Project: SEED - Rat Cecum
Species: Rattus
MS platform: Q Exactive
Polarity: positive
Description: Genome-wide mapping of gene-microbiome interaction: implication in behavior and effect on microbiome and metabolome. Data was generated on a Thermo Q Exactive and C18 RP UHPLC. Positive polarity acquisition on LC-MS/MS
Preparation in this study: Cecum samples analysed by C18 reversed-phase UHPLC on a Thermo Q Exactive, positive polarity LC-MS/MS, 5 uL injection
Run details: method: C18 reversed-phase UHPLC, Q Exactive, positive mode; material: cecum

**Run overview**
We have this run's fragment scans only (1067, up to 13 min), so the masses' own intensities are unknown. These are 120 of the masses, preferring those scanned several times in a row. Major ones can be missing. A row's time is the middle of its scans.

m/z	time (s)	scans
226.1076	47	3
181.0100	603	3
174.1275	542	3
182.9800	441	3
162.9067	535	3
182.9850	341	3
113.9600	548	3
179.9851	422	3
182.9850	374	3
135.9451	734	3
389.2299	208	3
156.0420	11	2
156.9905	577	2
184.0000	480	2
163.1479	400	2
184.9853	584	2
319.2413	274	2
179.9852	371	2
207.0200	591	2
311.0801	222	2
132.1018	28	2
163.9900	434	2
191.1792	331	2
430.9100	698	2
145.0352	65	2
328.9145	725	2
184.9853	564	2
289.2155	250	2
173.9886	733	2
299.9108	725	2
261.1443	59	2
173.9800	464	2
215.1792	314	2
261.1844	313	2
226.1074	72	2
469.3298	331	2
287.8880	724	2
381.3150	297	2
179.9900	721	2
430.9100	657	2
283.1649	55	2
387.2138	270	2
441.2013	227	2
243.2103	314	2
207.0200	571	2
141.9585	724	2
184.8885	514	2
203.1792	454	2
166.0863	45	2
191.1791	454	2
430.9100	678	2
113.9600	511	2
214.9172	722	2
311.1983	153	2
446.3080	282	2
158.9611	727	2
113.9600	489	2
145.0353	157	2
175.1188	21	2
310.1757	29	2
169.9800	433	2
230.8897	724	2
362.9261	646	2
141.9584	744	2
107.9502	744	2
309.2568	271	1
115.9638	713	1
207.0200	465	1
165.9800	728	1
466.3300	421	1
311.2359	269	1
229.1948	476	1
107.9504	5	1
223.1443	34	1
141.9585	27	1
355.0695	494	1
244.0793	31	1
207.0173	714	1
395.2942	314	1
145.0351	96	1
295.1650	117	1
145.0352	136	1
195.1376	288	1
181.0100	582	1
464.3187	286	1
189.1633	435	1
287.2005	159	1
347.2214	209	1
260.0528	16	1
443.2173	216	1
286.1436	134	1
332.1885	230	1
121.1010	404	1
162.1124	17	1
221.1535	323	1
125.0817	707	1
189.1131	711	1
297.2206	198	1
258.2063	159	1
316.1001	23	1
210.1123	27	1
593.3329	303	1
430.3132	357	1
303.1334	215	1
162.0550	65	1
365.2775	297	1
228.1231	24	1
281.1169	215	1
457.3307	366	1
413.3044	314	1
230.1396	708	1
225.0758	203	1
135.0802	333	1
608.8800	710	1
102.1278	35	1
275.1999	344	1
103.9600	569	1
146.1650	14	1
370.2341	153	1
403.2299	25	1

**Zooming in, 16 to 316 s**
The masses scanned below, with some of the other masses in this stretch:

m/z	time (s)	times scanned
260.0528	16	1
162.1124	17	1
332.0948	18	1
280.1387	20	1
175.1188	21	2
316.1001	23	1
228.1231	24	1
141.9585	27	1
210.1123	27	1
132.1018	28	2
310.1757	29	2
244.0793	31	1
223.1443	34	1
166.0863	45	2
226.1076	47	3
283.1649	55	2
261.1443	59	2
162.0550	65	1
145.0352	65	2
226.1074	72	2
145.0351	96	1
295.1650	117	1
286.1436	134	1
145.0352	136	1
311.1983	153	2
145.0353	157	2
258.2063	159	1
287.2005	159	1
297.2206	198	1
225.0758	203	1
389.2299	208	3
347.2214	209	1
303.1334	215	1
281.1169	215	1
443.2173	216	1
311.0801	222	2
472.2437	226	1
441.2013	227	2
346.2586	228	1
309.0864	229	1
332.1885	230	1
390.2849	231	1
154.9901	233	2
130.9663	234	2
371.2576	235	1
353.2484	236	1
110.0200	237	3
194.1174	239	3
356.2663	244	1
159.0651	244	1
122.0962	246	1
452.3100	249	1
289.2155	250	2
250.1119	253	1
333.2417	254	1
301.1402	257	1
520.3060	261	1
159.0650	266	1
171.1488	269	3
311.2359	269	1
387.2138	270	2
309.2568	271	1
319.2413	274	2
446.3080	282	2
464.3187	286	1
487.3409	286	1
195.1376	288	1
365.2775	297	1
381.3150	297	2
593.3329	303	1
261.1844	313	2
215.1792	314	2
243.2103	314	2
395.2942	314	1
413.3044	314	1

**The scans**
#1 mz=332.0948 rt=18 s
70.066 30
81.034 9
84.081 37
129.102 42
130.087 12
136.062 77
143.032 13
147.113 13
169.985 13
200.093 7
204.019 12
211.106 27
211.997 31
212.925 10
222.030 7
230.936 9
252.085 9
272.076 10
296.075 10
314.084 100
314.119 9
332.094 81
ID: Likely formula C11H19NO9 ([M+Na]+, ion C11H19NNaO9+). Likely class: Organooxygen compounds.
Fragment ions: 332.094 C11H19NNaO9+ precursor; 314.084 C11H17NNaO8+ loss of H2O; 272.076 C11H14NO7+; 252.085 C10H15NNaO5+ loss of CH4O4; 143.032 C4H8NaO4+; 130.087 C6H12NO2+; 84.081 C5H10N+; 81.034 C5H5O+; 70.066 C4H8N+

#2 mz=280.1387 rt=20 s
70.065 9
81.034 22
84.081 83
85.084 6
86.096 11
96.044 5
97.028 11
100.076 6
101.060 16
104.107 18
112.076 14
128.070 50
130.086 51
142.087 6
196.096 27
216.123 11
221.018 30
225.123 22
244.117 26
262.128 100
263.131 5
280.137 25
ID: Likely formula C11H21NO7 ([M+H]+, ion C11H22NO7+).
Candidates for C11H21NO7 [M+H]+, with the chance of each: O=C(O)CCCCNCC(=O)C(O)C(O)C(O)CO: 0.08; CC(C)C(NC(C=O)C(O)C(O)C(O)CO)C(=O)O: 0.05; CC(C)C(NCC(=O)C(O)C(O)C(O)CO)C(=O)O: 0.03; none of these: 0.84
Fragment ions: 280.137 C11H22NO7+ precursor; 262.128 C11H20NO6+ loss of H2O; 244.117 C11H18NO5+ loss of 2 H2O; 216.123 C10H18NO4+ loss of CH2O2 + H2O; 196.096 C10H14NO3+; 142.087 C7H12NO2+; 130.086 C6H12NO2+; 128.070 C6H10NO2+; 112.076 C6H10NO+; 104.107 C5H14NO+; 101.060 C5H9O2+; 100.076 C5H10NO+; 97.028 C5H5O2+; 96.044 C5H6NO+; 86.096 C5H12N+; 84.081 C5H10N+; 81.034 C5H5O+; 70.065 C4H8N+

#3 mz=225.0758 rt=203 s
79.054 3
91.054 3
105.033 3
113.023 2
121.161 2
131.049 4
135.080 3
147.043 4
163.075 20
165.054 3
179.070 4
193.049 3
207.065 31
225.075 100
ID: Likely formula C11H12O5 ([M+H]+, ion C11H13O5+).
Candidates for C11H12O5 [M+H]+, with the chance of each: Multiforisin A, CC=Cc1oc(=O)c(CO)c(OC)c1C=O: 0.27; Erinaceolactone F, COc1cc2c(c(O)c1CCO)COC2=O: 0.13; none of these: 0.60
Fragment ions: 225.075 C11H13O5+ precursor; 207.065 C11H11O4+ loss of H2O; 193.049 C10H9O4+ loss of CH4O; 179.070 C10H11O3+ loss of CH2O2; 165.054 C9H9O3+ loss of C2H4O2; 163.075 C10H11O2+ loss of CH2O3; 147.043 C9H7O2+ loss of C2H6O3; 135.080 C9H11O+ loss of C2H2O4; 131.049 C9H7O+ loss of C2H6O4; 113.023 C5H5O3+; 105.033 C7H5O+; 91.054 C7H7+; 79.054 C6H7+

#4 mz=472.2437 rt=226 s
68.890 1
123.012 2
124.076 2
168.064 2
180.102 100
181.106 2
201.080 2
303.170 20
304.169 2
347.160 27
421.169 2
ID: Candidate ion formulas, none certain: C25H34N3O6+, score 0.38.

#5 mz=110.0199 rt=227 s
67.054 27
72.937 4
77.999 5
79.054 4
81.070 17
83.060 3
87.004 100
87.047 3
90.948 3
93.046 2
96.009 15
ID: Reads as inorganic or metal-containing ion. A better scan would help confirm this.

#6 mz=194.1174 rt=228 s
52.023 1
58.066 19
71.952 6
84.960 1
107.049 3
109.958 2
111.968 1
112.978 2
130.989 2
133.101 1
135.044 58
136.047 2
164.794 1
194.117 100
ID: [M]+ of C11H16NO2; best candidate, uncertain: (4-carboxyphenyl)methyl-trimethylazanium, C[N+](C)(C)Cc1ccc(C(=O)O)cc1.
Candidates for C11H16NO2 [M]+, with the chance of each: (4-carboxyphenyl)methyl-trimethylazanium, C[N+](C)(C)Cc1ccc(C(=O)O)cc1: 0.57; (3-carboxyphenyl)methyl-trimethylazanium, C[N+](C)(C)Cc1cccc(C(=O)O)c1: 0.06; none of these: 0.37
Fragment ions: 194.117 C11H16NO2+ precursor; 135.044 C8H7O2+ loss of C3H9N; 107.049 C7H7O+ loss of C4H9NO; 58.066 C3H8N+

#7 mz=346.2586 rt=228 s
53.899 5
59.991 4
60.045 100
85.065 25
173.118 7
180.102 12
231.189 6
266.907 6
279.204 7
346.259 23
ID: Tentative composition C18H36NO5+. A better scan would help confirm this.
Fragment ions: 346.259 C18H36NO5+ precursor; 180.102 C10H14NO2+; 173.118 C9H17O3+; 85.065 C5H9O+; 60.045 C2H6NO+

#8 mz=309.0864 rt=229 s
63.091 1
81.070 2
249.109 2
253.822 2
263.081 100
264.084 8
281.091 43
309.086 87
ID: [M+H]+ of C17H12N2O4, probably Flazin, O=C(O)c1cc2c([nH]c3ccccc32)c(-c2ccc(CO)o2)n1.
Candidates for C17H12N2O4 [M+H]+, with the chance of each: Flazin, O=C(O)c1cc2c([nH]c3ccccc32)c(-c2ccc(CO)o2)n1: 0.75; none of these: 0.25
Fragment ions: 309.086 C17H13N2O4+ precursor; 281.091 C16H13N2O3+ loss of CO; 263.081 C16H11N2O2+ loss of CH2O2

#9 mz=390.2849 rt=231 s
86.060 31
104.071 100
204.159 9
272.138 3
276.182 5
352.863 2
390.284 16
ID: Candidate ion formulas, none certain: C20H40NO6+, score 0.68. If C20H40NO6+: assigned product ions: 204.159 C10H22NO3+, 104.071 C4H10NO2+, 86.060 C4H8NO+.

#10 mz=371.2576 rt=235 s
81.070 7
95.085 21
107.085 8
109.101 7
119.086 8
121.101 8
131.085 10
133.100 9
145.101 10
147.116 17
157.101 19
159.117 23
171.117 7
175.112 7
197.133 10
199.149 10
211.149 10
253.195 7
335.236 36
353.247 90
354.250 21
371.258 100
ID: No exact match. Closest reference: a known compound, CC(C=CC(=O)O)C1CCC2C3C(O)CC4CC(O)CCC4(C)C3CCC12C ([M+H-H2O]+ 373.2737), shifted by -2.0157 (-H2). That gives C24H35O3+. The scaffold is a hypothesis.
Fragment ions: 371.258 C24H35O3+ precursor; 353.247 C24H33O2+ loss of H2O; 335.236 C24H31O+ loss of 2 H2O; 253.195 C19H25+; 211.149 C16H19+; 199.149 C15H19+; 197.133 C15H17+; 171.117 C13H15+; 159.117 C12H15+; 157.101 C12H13+; 147.116 C11H15+; 145.101 C11H13+; 133.100 C10H13+; 131.085 C10H11+; 121.101 C9H13+; 119.086 C9H11+; 109.101 C8H13+; 107.085 C8H11+; 95.085 C7H11+

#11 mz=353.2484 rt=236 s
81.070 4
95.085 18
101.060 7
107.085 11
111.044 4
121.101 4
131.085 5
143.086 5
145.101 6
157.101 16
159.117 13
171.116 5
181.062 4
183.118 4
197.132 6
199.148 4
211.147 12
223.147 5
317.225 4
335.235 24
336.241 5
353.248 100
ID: Composition C24H33O2+; not identified further. Likely class: Steroids and steroid derivatives.
Fragment ions: 353.248 C24H33O2+ precursor; 223.147 C17H19+; 211.147 C16H19+; 199.148 C15H19+; 197.132 C15H17+; 183.118 C14H15+; 171.116 C13H15+; 159.117 C12H15+; 157.101 C12H13+; 145.101 C11H13+; 143.086 C11H11+; 131.085 C10H11+; 121.101 C9H13+; 111.044 C6H7O2+; 107.085 C8H11+; 101.060 C5H9O2+; 95.085 C7H11+; 81.070 C6H9+

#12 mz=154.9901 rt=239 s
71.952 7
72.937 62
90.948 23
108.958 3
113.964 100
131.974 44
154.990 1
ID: Reads as inorganic or metal-containing ion.

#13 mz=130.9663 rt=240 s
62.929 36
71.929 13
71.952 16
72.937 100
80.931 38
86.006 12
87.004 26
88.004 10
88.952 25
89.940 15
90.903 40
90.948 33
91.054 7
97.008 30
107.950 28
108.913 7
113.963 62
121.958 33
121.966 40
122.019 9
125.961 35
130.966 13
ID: Reads as inorganic or metal-containing ion.

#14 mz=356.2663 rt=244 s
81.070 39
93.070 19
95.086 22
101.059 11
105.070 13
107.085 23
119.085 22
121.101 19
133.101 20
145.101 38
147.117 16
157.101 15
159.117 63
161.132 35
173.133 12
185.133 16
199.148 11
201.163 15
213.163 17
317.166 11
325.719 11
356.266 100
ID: Composition C24H35O2+; not identified further. Likely class: Steroids and steroid derivatives. What was isolated is the M+1 isotope of that ion.

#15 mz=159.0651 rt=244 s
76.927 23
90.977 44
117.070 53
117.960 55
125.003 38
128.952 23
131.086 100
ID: Tentative composition C7H11O4+. A better scan would help confirm this.

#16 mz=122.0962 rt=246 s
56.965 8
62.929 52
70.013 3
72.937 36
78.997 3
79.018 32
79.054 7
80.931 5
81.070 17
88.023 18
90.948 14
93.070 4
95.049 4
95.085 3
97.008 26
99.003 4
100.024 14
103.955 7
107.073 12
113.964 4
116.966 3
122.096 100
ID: Composition C8H12N+; not identified further. A better scan would help confirm this.

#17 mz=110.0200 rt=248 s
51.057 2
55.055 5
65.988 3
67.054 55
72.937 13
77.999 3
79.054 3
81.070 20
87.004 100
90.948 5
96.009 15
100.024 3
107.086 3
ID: Reads as inorganic or metal-containing ion. A better scan would help confirm this.

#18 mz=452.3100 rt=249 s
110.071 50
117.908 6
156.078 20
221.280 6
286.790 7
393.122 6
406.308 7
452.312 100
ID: Likely formula C24H41N3O5 ([M+H]+, ion C24H42N3O5+).
Fragment ions: 452.312 C24H42N3O5+ precursor; 110.071 C5H8N3+

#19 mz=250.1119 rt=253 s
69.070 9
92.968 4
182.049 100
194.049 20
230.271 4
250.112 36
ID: Likely formula C11H15N5S ([M+H]+, ion C11H16N5S+).
Candidates for C11H15N5S [M+H]+, with the chance of each: N-(3-methylbut-2-enyl)-2-methylsulfanyl-7H-purin-6-amine, CSc1nc(NCC=C(C)C)c2[nH]cnc2n1: 0.22; none of these: 0.78
Fragment ions: 250.112 C11H16N5S+ precursor; 194.049 C7H8N5S+ loss of C4H8; 182.049 C6H8N5S+ loss of C5H8; 69.070 C5H9+

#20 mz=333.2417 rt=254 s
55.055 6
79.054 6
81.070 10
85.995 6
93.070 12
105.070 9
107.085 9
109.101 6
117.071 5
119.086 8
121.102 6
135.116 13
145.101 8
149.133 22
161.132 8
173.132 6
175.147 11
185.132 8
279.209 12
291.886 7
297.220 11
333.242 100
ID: Likely formula C21H32O3 ([M+H]+, ion C21H33O3+). Likely class: Steroids and steroid derivatives.
Candidates for C21H32O3 [M+H]+, with the chance of each: 5beta-dihydrodeoxycorticosterone, CC12CCC(=O)CC1CCC1C2CCC2(C)C(C(=O)CO)CCC12: 0.39; Alfaxalone, CC(=O)C1CCC2C3CCC4CC(O)CCC4(C)C3C(=O)CC12C: 0.19; C#CC1(O)CCC2C3CCC4CC(O)C(O)CC4(C)C3CCC21C: 0.07; CC(=O)C12OC1CC1C3CCC4CC(O)CCC4(C)C3CCC12C: 0.04; C#CC1(O)CCC2C3CCC4CC(O)CCC4(C)C3C(O)CC21C (in silico): 0.03; none of these: 0.28
Fragment ions: 333.242 C21H33O3+ precursor; 297.220 C21H29O+ loss of 2 H2O; 185.132 C14H17+; 175.147 C13H19+; 173.132 C13H17+; 161.132 C12H17+; 149.133 C11H17+; 145.101 C11H13+; 135.116 C10H15+; 121.102 C9H13+; 119.086 C9H11+; 109.101 C8H13+; 107.085 C8H11+; 105.070 C8H9+; 93.070 C7H9+; 81.070 C6H9+; 79.054 C6H7+; 55.055 C4H7+

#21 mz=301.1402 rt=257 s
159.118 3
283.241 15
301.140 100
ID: Tentative composition C16H22NaO4+. A better scan would help confirm this.

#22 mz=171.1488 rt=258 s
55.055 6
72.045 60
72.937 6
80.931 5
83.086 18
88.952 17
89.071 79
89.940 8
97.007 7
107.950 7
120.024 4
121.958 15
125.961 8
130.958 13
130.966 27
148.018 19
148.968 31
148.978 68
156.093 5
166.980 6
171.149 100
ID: [M+H]+ of C9H18N2O; best candidate, uncertain: 3-Cyclohexyl-1,1-dimethylurea, CN(C)C(=O)NC1CCCCC1.

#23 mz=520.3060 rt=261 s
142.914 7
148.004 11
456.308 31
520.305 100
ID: Tentative composition C27H47NNaO5S+.
Candidates for C27H47NO5S [M+Na]+, with the chance of each: CC1CCC2(C)C(C1)CC(O)C1C2CCC2(C)C(C(C)CCC(=O)NCCS(=O)(=O)O)CCC12: 0.08; CC(CCCC(=O)NCCS(=O)(=O)O)C1CCC2C3CCC4CC(O)CCC4(C)C3CCC12C (in silico): 0.06; CC(CCC(=O)NCCS(=O)(=O)O)C1CCC2C3CC(C)C4CC(O)CCC4(C)C3CCC12C: 0.04; CC(CCC(=O)NCCS(C)(=O)=O)C1CCC2C3C(O)CC4CC(O)CCC4(C)C3CCC12C: 0.04; none of these: 0.78
Fragment ions: 520.305 C27H47NNaO5S+ precursor; 456.308 C26H43NNaO4+ loss of CH4OS

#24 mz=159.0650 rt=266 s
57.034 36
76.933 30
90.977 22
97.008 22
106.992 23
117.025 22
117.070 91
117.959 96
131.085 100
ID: Reads as inorganic or metal-containing ion. A better scan would help confirm this.

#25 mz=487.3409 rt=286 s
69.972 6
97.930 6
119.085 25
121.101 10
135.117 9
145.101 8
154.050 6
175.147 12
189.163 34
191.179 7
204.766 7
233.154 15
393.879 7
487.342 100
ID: Likely formula C30H46O5 ([M+H]+, ion C30H47O5+). Likely class: Prenol lipids.
Candidates for C30H46O5 [M+H]+, with the chance of each: CC1(C(=O)O)CCC2(C)CCC3(C)C(=CCC4C5(C)CCC(O)C(C)(C(=O)O)C5CCC43C)C2C1: 0.11; CC1(C(=O)O)CCC2(C)CCC3(C)C(=CC(=O)C4C5(C)CCC(O)(O)C(C)(C)C5CCC43C)C2C1: 0.11; CC1(C(=O)O)CCC2(C)CCC3(C)C(=CC(=O)C4C5(C)CC(O)C(O)C(C)(C)C5CCC43C)C2C1: 0.10; CC1(C)CCC2(C(=O)O)CCC3(C)C(=CC(=O)C4(O)C5(C)CCC(O)C(C)(C)C5CCC34C)C2C1: 0.07; CC1(C(=O)O)CCC2(C(=O)O)CCC3(C)C(=CCC4C5(C)CCC(O)C(C)(C)C5CCC43C)C2C1: 0.05; none of these: 0.56
Fragment ions: 487.342 C30H47O5+ precursor; 233.154 C15H21O2+; 191.179 C14H23+; 189.163 C14H21+; 175.147 C13H19+; 145.101 C11H13+; 135.117 C10H15+; 121.101 C9H13+; 119.085 C9H11+

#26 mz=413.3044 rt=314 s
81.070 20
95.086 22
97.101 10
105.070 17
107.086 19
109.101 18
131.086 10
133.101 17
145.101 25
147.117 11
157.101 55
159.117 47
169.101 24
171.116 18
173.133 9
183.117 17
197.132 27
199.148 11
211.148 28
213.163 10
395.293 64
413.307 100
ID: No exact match. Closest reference: Dehydroeburicoic acid, C=C(CCC(C(=O)O)C1CCC2(C)C3=CCC4C(C)(CCC(O)C4(C)C)C3=CCC12C)C(C)C ([M+H]+ 469.3676), shifted by -56.0626 (-C4H8). Ion C27H41O3+, neutral C27H40O3. Treat the relationship as a lead only.
Fragment ions: 413.307 C27H41O3+ precursor; 213.163 C16H21+; 211.148 C16H19+; 199.148 C15H19+; 197.132 C15H17+; 183.117 C14H15+; 173.133 C13H17+; 171.116 C13H15+; 169.101 C13H13+; 159.117 C12H15+; 157.101 C12H13+; 147.117 C11H15+; 145.101 C11H13+; 133.101 C10H13+; 131.086 C10H11+; 109.101 C8H13+; 107.086 C8H11+; 105.070 C8H9+; 97.101 C7H13+; 95.086 C7H11+; 81.070 C6H9+

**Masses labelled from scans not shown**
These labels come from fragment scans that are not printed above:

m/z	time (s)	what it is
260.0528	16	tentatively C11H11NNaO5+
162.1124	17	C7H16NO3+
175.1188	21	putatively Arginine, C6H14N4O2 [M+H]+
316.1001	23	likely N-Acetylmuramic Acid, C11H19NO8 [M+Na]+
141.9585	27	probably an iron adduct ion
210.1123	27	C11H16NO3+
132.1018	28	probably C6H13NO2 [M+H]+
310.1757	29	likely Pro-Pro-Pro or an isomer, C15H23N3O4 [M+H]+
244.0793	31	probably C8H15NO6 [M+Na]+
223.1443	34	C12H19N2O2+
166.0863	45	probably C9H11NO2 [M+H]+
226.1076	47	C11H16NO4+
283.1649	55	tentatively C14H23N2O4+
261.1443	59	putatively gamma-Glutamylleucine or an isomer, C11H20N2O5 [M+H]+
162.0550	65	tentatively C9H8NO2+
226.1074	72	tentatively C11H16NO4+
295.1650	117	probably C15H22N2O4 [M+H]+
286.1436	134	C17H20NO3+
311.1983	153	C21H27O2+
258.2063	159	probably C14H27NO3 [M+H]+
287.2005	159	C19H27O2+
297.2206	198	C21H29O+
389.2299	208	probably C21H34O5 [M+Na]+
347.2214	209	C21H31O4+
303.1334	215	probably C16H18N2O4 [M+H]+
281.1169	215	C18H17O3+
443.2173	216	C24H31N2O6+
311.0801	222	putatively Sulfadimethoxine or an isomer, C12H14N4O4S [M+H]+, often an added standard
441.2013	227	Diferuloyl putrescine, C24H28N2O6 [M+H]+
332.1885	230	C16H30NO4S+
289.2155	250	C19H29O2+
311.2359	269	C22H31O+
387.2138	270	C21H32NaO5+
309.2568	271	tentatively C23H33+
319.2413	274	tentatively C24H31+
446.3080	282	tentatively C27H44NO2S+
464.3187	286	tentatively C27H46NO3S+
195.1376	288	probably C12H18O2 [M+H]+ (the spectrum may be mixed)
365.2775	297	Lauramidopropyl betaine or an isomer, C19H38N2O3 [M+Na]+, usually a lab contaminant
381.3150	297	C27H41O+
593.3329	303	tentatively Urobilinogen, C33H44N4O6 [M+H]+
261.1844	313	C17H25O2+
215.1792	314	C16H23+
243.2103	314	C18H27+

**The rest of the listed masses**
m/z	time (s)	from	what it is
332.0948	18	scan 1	probably C11H19NO9 [M+Na]+
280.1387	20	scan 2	probably C11H21NO7 [M+H]+
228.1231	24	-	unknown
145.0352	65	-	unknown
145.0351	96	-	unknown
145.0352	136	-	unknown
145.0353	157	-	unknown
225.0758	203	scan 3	probably C11H12O5 [M+H]+
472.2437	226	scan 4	unknown
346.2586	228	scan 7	tentatively C18H36NO5+
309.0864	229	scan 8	likely Flazin, C17H12N2O4 [M+H]+
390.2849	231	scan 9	unknown
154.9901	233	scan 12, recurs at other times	probably an inorganic or metal-containing ion (perhaps background, or a peak's tail)
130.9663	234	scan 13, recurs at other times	probably an inorganic or metal-containing ion (perhaps background, or a peak's tail)
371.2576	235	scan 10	C24H35O3+
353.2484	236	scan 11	C24H33O2+
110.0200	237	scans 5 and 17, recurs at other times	probably an inorganic or metal-containing ion (perhaps background, or a peak's tail)
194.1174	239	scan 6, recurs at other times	tentatively (4-carboxyphenyl)methyl-trimethylazanium, C11H16NO2 [M]+, usually a lab contaminant (perhaps background, or a peak's tail)
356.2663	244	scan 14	perhaps an isotope peak of C24H35O2+
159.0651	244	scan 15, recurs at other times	tentatively C7H11O4+ (perhaps background, or a peak's tail)
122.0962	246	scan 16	probably C8H12N+
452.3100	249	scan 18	probably C24H41N3O5 [M+H]+
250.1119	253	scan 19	probably C11H15N5S [M+H]+
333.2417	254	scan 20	probably C21H32O3 [M+H]+
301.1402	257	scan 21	tentatively C16H22NaO4+
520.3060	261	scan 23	tentatively C27H47NNaO5S+
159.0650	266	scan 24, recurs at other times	probably an inorganic or metal-containing ion (perhaps background, or a peak's tail)
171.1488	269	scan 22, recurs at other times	tentatively 3-Cyclohexyl-1,1-dimethylurea, C9H18N2O [M+H]+ (perhaps background, or a peak's tail)
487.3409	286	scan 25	probably C30H46O5 [M+H]+
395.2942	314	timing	probably [M+H-H2O]+ of the molecule that gives 413.3044 (C27H40O3)
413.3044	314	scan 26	probably C27H40O3 [M+H]+

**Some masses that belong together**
- At 314 s, 2 masses probably come from one molecule, C27H40O3: 413.3044 [M+H]+ and 395.2942 [M+H-H2O]+.